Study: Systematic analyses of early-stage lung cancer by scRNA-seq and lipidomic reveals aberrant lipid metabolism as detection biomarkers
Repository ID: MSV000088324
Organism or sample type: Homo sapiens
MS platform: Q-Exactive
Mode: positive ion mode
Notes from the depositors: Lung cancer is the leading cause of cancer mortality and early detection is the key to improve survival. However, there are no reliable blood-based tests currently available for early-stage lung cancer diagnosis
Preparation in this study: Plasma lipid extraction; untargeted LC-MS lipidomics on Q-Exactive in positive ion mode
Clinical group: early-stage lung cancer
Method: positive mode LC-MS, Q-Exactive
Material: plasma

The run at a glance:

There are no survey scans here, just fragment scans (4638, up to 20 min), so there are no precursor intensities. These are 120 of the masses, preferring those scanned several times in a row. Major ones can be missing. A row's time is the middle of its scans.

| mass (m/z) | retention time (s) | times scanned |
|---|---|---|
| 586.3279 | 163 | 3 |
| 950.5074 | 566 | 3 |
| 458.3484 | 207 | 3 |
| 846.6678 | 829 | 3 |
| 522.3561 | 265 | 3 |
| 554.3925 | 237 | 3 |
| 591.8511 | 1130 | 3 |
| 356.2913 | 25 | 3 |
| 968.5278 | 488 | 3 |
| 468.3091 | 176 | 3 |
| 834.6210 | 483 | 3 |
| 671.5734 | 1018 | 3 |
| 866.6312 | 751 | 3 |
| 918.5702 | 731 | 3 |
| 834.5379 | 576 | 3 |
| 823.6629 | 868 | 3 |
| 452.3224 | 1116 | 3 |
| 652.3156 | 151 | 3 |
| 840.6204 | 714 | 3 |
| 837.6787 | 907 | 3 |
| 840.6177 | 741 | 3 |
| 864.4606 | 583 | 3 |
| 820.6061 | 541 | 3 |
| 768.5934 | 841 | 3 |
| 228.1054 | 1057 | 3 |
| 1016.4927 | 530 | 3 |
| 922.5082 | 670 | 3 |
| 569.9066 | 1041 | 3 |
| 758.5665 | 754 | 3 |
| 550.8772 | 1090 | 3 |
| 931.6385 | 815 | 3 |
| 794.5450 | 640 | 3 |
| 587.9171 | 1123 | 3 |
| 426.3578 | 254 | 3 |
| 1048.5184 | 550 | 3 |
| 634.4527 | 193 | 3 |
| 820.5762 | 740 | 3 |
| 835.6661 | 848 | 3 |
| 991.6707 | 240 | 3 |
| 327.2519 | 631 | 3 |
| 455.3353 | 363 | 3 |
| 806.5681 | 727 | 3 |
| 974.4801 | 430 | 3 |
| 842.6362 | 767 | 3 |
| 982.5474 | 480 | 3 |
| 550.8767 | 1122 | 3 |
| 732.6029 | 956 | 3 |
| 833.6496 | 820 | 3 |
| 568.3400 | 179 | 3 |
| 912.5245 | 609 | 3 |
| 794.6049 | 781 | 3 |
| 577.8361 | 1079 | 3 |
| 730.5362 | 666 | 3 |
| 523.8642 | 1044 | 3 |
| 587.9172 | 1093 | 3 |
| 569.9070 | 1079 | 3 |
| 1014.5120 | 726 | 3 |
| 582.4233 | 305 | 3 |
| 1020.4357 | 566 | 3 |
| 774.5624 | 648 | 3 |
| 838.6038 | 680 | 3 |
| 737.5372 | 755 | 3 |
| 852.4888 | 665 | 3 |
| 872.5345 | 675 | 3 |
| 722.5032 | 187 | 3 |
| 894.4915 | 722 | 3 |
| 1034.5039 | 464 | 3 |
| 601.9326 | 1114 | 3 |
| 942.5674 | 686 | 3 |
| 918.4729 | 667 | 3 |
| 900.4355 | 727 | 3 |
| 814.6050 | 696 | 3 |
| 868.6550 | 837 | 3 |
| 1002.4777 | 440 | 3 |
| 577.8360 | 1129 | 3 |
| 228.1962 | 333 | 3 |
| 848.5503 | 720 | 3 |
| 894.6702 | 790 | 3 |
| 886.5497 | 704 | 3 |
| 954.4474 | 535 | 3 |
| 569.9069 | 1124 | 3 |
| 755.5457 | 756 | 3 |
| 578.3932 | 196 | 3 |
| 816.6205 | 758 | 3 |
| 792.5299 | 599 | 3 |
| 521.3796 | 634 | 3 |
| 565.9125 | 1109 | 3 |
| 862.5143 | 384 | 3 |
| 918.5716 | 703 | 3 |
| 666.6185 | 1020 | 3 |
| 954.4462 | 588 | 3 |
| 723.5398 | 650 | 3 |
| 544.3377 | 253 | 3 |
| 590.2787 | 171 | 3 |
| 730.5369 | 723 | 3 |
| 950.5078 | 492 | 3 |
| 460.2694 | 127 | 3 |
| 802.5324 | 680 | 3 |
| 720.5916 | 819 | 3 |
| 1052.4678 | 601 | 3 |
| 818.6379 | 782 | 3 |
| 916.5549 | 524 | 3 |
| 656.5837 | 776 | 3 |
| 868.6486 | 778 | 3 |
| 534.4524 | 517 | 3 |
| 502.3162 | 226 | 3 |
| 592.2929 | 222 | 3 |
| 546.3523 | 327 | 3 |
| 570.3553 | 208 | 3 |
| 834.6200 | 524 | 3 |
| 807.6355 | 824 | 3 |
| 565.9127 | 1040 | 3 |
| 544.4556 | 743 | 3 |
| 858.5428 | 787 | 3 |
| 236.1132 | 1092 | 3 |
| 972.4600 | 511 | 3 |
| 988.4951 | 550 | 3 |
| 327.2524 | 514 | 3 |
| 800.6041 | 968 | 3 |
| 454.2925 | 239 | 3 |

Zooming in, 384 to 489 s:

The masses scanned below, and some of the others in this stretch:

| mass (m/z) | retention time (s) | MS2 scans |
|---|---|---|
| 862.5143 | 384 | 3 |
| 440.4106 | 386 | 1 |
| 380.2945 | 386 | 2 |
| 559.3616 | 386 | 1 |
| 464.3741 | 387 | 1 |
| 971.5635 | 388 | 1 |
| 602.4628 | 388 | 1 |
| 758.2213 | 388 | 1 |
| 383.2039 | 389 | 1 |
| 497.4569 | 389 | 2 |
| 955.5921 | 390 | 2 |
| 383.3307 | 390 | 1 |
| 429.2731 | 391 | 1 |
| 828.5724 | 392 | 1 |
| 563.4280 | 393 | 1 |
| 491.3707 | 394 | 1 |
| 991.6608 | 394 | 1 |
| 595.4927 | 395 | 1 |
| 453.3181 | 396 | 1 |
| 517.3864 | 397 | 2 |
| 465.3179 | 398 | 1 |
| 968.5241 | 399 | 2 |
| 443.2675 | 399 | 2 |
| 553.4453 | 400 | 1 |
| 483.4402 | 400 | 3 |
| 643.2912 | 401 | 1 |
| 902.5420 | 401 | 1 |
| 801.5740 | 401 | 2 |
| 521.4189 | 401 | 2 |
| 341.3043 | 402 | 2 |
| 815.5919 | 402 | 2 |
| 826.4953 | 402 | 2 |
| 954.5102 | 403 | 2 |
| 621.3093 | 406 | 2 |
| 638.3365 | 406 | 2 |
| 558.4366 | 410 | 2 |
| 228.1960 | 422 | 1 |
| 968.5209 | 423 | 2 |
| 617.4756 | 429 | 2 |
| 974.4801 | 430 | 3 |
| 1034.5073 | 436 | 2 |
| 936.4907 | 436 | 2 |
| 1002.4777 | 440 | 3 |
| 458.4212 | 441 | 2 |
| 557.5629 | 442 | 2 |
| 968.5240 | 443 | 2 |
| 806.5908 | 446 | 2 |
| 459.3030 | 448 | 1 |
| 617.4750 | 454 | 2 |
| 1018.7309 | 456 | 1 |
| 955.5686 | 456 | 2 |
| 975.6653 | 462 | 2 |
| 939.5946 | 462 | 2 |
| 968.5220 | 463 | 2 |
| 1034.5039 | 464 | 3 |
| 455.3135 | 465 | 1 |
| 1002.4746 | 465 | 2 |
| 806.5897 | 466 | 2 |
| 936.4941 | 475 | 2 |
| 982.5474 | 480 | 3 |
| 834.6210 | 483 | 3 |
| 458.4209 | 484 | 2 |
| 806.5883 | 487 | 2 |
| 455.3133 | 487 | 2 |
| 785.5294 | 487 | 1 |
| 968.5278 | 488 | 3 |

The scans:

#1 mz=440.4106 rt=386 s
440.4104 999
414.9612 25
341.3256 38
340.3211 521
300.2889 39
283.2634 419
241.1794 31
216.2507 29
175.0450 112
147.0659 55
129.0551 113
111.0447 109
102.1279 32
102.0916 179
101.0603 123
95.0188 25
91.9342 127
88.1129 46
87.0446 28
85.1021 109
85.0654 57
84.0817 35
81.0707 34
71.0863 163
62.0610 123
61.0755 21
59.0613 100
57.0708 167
C27H54NO3+; most likely C27H53NO3 as [M+H]+. No structure assigned. A better scan would help confirm this.
Assigned peaks:
- 440.4104: C27H54NO3+ (precursor)
- 340.3211: C21H42NO2+ (C6H12O lost)
- 300.2889: C18H38NO2+ (C9H16O lost)
- 283.2634: C18H35O2+ (C9H19NO lost)
- 241.1794: C14H25O3+ (C13H29N lost)
- 129.0551: C6H9O3+
- 111.0447: C6H7O2+
- 102.1279: C6H16N+
- 102.0916: C5H12NO+
- 101.0603: C5H9O2+
- 88.1129: C5H14N+
- 87.0446: C4H7O2+
- 85.1021: C6H13+
- 85.0654: C5H9O+
- 84.0817: C5H10N+
- 81.0707: C6H9+
- 71.0863: C5H11+
- 62.0610: C2H8NO+
- 57.0708: C4H9+
Candidates for C27H53NO3 [M+H]+, with the chance of each:
- CCCCCCCCCCCCCCCC(=O)OCCN1C(C)(C)CC(O)CC1(C)C (in silico) 0.18
- not listed 0.82

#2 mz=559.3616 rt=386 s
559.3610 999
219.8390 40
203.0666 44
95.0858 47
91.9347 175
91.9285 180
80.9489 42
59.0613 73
Fragments with one fitting formula: 95.0858 C7H11+, 59.0613 C2H7N2+.

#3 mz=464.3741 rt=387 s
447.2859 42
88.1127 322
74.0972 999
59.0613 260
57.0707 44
Ion formula probably C28H50NO4+. A better scan would help confirm this.
Assigned peaks:
- 88.1127: C5H14N+
- 74.0972: C4H12N+
- 57.0707: C4H9+

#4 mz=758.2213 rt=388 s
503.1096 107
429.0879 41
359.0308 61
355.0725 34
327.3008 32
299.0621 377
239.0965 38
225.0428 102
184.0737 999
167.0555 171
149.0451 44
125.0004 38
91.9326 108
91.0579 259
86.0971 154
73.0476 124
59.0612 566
Likely siloxane background ion. A better scan would help confirm this.

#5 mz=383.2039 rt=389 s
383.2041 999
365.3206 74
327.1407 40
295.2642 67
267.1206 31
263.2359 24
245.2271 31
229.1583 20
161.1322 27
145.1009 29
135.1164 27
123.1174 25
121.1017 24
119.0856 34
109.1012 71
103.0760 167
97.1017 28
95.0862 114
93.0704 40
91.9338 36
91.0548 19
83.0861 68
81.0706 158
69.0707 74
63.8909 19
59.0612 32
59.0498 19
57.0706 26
[M+Na]+ of C18H32O7, probably Tributyl citrate, CCCCOC(=O)CC(O)(CC(=O)OCCCC)C(=O)OCCCC. A better scan would help confirm this.
Assigned peaks:
- 383.2041: C18H32NaO7+ (precursor)
- 327.1407: C14H24NaO7+ (C4H8 lost)
- 267.1206: C12H20NaO5+ (C6H12O2 lost)
- 145.1009: C11H13+
- 123.1174: C9H15+
- 121.1017: C9H13+
- 119.0856: C9H11+
- 109.1012: C8H13+
- 103.0760: C5H11O2+ from *C(=O)OCCCC
- 97.1017: C7H13+
- 95.0862: C7H11+
- 93.0704: C7H9+
- 91.0548: C7H7+
- 83.0861: C6H11+
- 81.0706: C6H9+
- 69.0707: C5H9+
- 59.0498: C3H7O+
- 57.0706: C4H9+ from *CCCC
Candidates for C18H32O7 [M+Na]+, with the chance of each:
- Tributyl citrate, CCCCOC(=O)CC(O)(CC(=O)OCCCC)C(=O)OCCCC 0.74
- not listed 0.26

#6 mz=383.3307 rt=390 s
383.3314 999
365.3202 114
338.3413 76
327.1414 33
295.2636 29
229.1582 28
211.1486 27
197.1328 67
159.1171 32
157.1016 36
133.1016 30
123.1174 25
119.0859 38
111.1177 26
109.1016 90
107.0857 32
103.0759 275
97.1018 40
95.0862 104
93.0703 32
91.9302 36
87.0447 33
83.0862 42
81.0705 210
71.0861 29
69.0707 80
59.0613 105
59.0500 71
Ion formula probably C27H43O+. Likely class: Steroids and steroid derivatives.
Assigned peaks:
- 383.3314: C27H43O+ (precursor)
- 365.3202: C27H41+ (H2O lost)
- 229.1582: C16H21O+ (C11H22 lost)
- 211.1486: C16H19+ (C11H24O lost)
- 197.1328: C15H17+ (C12H26O lost)
- 159.1171: C12H15+
- 157.1016: C12H13+
- 133.1016: C10H13+
- 123.1174: C9H15+
- 119.0859: C9H11+
- 111.1177: C8H15+
- 109.1016: C8H13+
- 107.0857: C8H11+
- 97.1018: C7H13+
- 95.0862: C7H11+
- 93.0703: C7H9+
- 83.0862: C6H11+
- 81.0705: C6H9+
- 71.0861: C5H11+
- 69.0707: C5H9+
- 59.0500: C3H7O+
Candidates, with the chance of each:
- alfacalcidol, C=C1C(=CC=C2CCCC3(C)C2CCC3C(C)CCCC(C)C)CC(O)CC1O as [M+H-H2O]+ 0.11
- C=C1CCC(O)CC1=CC=C1CCCC2(C)C1C=CC2C(C)CCCC(C)C as [M+H]+ 0.05
- 7alpha,25-dihydroxycholesterol, CC(CCCC(C)(C)O)C1CCC2C3C(O)C=C4CC(O)CCC4(C)C3CCC12C as [M+H-2H2O]+ 0.04
- 25-Dehydrovitamin D3, C=C(C)CCCC(C)C1CCC2C(=CC=C3CC(O)CCC3=C)CCCC21C as [M+H]+ 0.04
- not listed 0.76

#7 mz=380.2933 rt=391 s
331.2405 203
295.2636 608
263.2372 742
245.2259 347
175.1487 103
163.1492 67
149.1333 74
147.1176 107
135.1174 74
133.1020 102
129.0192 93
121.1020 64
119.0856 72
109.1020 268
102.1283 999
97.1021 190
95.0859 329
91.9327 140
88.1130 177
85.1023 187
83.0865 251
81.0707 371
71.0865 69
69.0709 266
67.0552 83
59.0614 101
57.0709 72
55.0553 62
Fragments with one fitting formula: 163.1492 C12H19+, 149.1333 C11H17+, 147.1176 C11H15+, 135.1174 C10H15+, 133.1020 C10H13+, 121.1020 C9H13+, 109.1020 C8H13+, 102.1283 C6H16N+, 97.1021 C7H13+, 95.0859 C7H11+, 88.1130 C5H14N+, 85.1023 C6H13+, 83.0865 C6H11+, 81.0707 C6H9+, 71.0865 C5H11+, 69.0709 C5H9+, 67.0552 C5H7+, 59.0614 C2H7N2+, 57.0709 C4H9+, 55.0553 C4H7+. Formula candidates: C19H43NO4P+, score 0.16.

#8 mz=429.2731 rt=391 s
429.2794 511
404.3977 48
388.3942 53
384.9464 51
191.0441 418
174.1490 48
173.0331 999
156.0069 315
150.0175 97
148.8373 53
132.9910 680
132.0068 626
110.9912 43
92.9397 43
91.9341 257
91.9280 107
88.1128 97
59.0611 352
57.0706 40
Fragments with one fitting formula: 88.1128 C5H14N+, 59.0611 C2H7N2+.

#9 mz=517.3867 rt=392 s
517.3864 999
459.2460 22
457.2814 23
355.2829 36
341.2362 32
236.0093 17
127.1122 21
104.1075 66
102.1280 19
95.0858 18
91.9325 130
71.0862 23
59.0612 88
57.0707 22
Fragments with one fitting formula: 104.1075 C5H14NO+, 102.1280 C6H16N+, 95.0858 C7H11+, 71.0862 C5H11+, 59.0612 C2H7N2+, 57.0707 C4H9+.

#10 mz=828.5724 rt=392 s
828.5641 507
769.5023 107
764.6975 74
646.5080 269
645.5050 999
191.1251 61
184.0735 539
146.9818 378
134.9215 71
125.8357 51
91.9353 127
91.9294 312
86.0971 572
Precursor loses C3H9N to 769.5023. Fragments with one fitting formula: 86.0971 C5H12N+. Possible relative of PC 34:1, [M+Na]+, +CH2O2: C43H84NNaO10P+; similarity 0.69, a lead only.

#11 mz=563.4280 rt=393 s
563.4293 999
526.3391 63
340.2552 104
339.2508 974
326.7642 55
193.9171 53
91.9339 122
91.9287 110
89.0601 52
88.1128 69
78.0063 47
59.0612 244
Fragments with one fitting formula: 89.0601 C4H9O2+, 88.1128 C5H14N+, 59.0612 C2H7N2+.

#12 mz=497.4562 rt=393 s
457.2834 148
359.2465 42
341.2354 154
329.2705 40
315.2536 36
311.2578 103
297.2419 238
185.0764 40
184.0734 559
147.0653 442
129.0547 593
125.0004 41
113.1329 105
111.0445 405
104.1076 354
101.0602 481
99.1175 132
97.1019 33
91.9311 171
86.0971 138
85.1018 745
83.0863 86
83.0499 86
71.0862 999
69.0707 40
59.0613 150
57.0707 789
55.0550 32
Fragments with one fitting formula: 113.1329 C8H17+, 104.1076 C5H14NO+, 99.1175 C7H15+, 86.0971 C5H12N+, 85.1018 C6H13+, 83.0863 C6H11+, 71.0862 C5H11+, 59.0613 C2H7N2+, 57.0707 C4H9+.

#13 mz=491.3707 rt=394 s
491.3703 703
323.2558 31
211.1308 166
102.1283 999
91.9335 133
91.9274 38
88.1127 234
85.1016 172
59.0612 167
Fragments with one fitting formula: 102.1283 C6H16N+, 88.1127 C5H14N+, 85.1016 C6H13+, 59.0612 C2H7N2+.

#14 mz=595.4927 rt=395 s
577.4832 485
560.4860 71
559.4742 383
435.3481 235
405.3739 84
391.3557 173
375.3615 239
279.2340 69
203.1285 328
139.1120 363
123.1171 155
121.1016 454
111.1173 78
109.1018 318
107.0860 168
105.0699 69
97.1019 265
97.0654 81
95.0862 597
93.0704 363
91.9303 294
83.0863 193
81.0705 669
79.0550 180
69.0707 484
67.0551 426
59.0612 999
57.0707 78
Ion formula probably C36H67O6+.
Assigned peaks:
- 577.4832: C36H65O5+ (H2O lost)
- 559.4742: C36H63O4+ (2 H2O lost)
- 435.3481: C27H47O4+ (C9H20O2 lost)
- 405.3739: C27H49O2+ (C9H18O4 lost)
- 391.3557: C26H47O2+
- 375.3615: C26H47O+
- 279.2340: C18H31O2+
- 203.1285: C10H19O4+
- 139.1120: C9H15O+
- 123.1171: C9H15+
- 121.1016: C9H13+
- 111.1173: C8H15+
- 109.1018: C8H13+
- 107.0860: C8H11+
- 105.0699: C8H9+
- 97.1019: C7H13+
- 97.0654: C6H9O+
- 95.0862: C7H11+
- 93.0704: C7H9+
- 83.0863: C6H11+
- 81.0705: C6H9+
- 79.0550: C6H7+
- 69.0707: C5H9+
- 67.0551: C5H7+
- 57.0707: C4H9+

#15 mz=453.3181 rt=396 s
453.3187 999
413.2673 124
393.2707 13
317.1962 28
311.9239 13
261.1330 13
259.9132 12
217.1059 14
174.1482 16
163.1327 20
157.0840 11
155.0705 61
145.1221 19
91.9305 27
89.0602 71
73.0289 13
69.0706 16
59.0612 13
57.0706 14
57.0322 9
Ion formula probably C24H46NaO6+. A better scan would help confirm this.
Assigned peaks:
- 453.3187: C24H46NaO6+ (precursor)
- 217.1059: C8H18NaO5+
- 163.1327: C8H19O3+
- 157.0840: C6H14NaO3+
- 155.0705: C8H11O3+
- 145.1221: C8H17O2+
- 73.0289: C3H5O2+
- 69.0706: C5H9+
- 57.0706: C4H9+

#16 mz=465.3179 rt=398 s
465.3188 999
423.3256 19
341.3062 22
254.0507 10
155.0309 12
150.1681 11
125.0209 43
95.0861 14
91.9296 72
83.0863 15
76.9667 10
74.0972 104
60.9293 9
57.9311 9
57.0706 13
Ion formula probably C25H46NaO6+.

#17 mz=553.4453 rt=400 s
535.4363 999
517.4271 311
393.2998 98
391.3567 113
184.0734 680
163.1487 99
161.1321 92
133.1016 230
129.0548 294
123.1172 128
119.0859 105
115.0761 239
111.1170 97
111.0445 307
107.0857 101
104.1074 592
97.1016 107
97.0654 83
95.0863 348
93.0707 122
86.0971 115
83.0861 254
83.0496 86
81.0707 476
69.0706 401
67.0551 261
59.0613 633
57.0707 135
Precursor loses H2O to 535.4363, 2 H2O to 517.4271. Fragments with one fitting formula: 163.1487 C12H19+, 133.1016 C10H13+, 123.1172 C9H15+, 119.0859 C9H11+, 111.1170 C8H15+, 104.1074 C5H14NO+, 97.1016 C7H13+, 95.0863 C7H11+, 93.0707 C7H9+, 86.0971 C5H12N+, 83.0861 C6H11+, 81.0707 C6H9+, 69.0706 C5H9+, 67.0551 C5H7+, 59.0613 C2H7N2+, 57.0707 C4H9+.

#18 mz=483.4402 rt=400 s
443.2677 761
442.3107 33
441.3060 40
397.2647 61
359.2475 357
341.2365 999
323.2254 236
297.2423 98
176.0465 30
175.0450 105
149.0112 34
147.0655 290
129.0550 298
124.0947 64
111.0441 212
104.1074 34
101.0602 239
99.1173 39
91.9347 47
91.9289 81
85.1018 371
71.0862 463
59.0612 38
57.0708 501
C30H59O4+; most likely C30H58O4 as [M+H]+. No structure assigned. Some main peaks are unassigned, so the spectrum may be mixed.

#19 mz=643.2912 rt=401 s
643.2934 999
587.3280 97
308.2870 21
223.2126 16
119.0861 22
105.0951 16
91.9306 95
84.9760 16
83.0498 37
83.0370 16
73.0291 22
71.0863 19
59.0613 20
Ion formula probably C33H50NaO7P2+. This ion alone may not settle the call.

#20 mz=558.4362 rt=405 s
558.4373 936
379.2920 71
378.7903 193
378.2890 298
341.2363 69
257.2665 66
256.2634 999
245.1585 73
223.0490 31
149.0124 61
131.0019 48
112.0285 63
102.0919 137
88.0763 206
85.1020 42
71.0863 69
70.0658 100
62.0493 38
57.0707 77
Composition C31H60NO7+; not identified further. Likely class: Glycerolipids. A better scan would help confirm this.
Assigned peaks:
- 558.4373: C31H60NO7+ (precursor)
- 378.2890: C19H40NO6+ (C12H20O lost)
- 341.2363: C19H33O5+
- 256.2634: C16H34NO+
- 85.1020: C6H13+
- 71.0863: C5H11+
- 57.0707: C4H9+

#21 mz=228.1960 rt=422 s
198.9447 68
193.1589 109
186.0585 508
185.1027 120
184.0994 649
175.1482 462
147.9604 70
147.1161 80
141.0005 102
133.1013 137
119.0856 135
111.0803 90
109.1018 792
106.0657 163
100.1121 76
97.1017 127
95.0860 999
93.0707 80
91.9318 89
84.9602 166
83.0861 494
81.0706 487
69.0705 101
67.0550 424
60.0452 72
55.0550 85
[M+H]+ of C13H25NO2; a weak lead is 13-aminotridec-8-enoic acid, NCCCCC=CCCCCCCC(=O)O or something close to it.
Assigned peaks:
- 193.1589: C13H21O+ (H2O + NH3 lost)
- 175.1482: C13H19+ (2 H2O + NH3 lost)
- 147.1161: C11H15+
- 133.1013: C10H13+
- 119.0856: C9H11+
- 111.0803: C7H11O+ (C6H15NO lost)
- 109.1018: C8H13+ (C5H13NO2 lost)
- 106.0657: C7H8N+
- 100.1121: C6H14N+ (C7H12O2 lost)
- 97.1017: C7H13+ (C6H13NO2 lost)
- 95.0860: C7H11+ (C6H15NO2 lost)
- 93.0707: C7H9+
- 83.0861: C6H11+ (C7H15NO2 lost)
- 81.0706: C6H9+ (C7H17NO2 lost)
- 69.0705: C5H9+ (C8H17NO2 lost)
- 67.0550: C5H7+ (C8H19NO2 lost)
- 60.0452: C2H6NO+ (C11H20O lost)
- 55.0550: C4H7+ (C9H19NO2 lost)

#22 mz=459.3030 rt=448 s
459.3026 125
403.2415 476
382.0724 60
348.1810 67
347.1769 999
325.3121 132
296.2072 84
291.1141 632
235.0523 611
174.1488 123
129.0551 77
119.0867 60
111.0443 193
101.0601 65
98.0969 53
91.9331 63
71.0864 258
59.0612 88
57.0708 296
Ion formula probably C28H44O3P+.
Assigned peaks:
- 459.3026: C28H44O3P+ (precursor)
- 403.2415: C24H36O3P+ (C4H8 lost)
- 347.1769: C20H28O3P+ (C8H16 lost)
- 291.1141: C16H20O3P+ (C12H24 lost)
- 235.0523: C12H12O3P+
- 119.0867: C9H11+
- 71.0864: C5H11+
- 57.0708: C4H9+
Candidates for C28H43O3P [M+H]+, with the chance of each:
- bis(2,4-ditert-butylphenyl) hydrogen phosphite, CC(C)(C)c1ccc(OP(O)Oc2ccc(C(C)(C)C)cc2C(C)(C)C)c(C(C)(C)C)c1 0.33
- not listed 0.67

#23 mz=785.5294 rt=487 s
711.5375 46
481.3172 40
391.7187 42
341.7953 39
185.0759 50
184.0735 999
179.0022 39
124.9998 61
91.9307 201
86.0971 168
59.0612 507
Fragments with one fitting formula: 86.0971 C5H12N+, 59.0612 C2H7N2+.

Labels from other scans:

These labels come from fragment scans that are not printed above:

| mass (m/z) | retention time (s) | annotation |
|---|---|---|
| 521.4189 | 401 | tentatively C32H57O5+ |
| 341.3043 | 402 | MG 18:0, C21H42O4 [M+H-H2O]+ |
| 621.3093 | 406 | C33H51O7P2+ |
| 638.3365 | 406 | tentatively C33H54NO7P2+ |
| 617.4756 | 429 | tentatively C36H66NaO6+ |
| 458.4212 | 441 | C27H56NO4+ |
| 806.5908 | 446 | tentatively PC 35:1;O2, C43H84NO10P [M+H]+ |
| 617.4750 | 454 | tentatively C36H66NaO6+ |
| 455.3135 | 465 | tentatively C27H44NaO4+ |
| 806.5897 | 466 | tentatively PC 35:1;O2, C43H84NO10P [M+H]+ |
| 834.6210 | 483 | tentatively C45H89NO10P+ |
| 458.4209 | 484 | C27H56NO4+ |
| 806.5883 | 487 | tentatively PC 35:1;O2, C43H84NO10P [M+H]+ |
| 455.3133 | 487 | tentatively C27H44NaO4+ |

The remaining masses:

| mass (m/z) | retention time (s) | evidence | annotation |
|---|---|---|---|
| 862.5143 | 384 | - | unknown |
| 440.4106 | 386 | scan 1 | probably C27H53NO3 [M+H]+ |
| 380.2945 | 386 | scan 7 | unknown |
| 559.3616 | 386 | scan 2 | unknown |
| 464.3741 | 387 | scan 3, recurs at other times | tentatively C28H50NO4+ (perhaps background, or a peak's tail) |
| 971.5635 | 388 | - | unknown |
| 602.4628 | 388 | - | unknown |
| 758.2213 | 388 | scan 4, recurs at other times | probably a siloxane background ion (perhaps background, or a peak's tail) |
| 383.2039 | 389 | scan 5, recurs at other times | likely Tributyl citrate, C18H32O7 [M+Na]+, usually a lab contaminant (perhaps background, or a peak's tail) |
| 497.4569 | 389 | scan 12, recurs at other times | unknown (perhaps background, or a peak's tail) |
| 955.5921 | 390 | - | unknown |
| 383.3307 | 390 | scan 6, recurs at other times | tentatively C27H43O+ (perhaps background, or a peak's tail) |
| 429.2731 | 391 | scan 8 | unknown |
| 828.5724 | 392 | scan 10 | unknown |
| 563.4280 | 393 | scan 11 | unknown |
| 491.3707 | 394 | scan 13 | unknown |
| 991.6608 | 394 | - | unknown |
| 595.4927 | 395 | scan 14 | tentatively C36H67O6+ |
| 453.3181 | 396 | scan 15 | tentatively C24H46NaO6+ |
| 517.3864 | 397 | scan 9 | unknown |
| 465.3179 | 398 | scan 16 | tentatively C25H46NaO6+ |
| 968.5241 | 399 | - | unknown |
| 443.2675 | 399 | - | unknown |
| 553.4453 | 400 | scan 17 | unknown |
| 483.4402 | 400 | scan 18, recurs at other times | probably C30H58O4 [M+H]+ (the spectrum may be mixed) (perhaps background, or a peak's tail) |
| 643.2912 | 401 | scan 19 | tentatively C33H50NaO7P2+ |
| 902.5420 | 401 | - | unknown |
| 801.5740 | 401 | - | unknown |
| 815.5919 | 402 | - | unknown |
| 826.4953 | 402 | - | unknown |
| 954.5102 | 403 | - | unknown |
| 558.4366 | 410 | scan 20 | probably C31H60NO7+ |
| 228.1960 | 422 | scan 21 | tentatively 13-aminotridec-8-enoic acid or an isomer, C13H25NO2 [M+H]+ |
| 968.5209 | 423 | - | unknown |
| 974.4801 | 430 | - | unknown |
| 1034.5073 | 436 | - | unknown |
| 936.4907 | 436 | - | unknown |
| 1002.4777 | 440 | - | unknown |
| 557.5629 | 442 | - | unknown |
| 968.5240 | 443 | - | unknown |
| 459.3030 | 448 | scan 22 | tentatively C28H44O3P+ |
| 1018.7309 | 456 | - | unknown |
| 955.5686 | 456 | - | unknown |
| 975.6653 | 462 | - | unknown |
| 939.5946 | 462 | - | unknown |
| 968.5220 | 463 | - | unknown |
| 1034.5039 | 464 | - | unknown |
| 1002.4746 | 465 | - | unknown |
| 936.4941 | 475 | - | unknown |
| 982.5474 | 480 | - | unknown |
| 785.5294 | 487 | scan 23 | unknown |
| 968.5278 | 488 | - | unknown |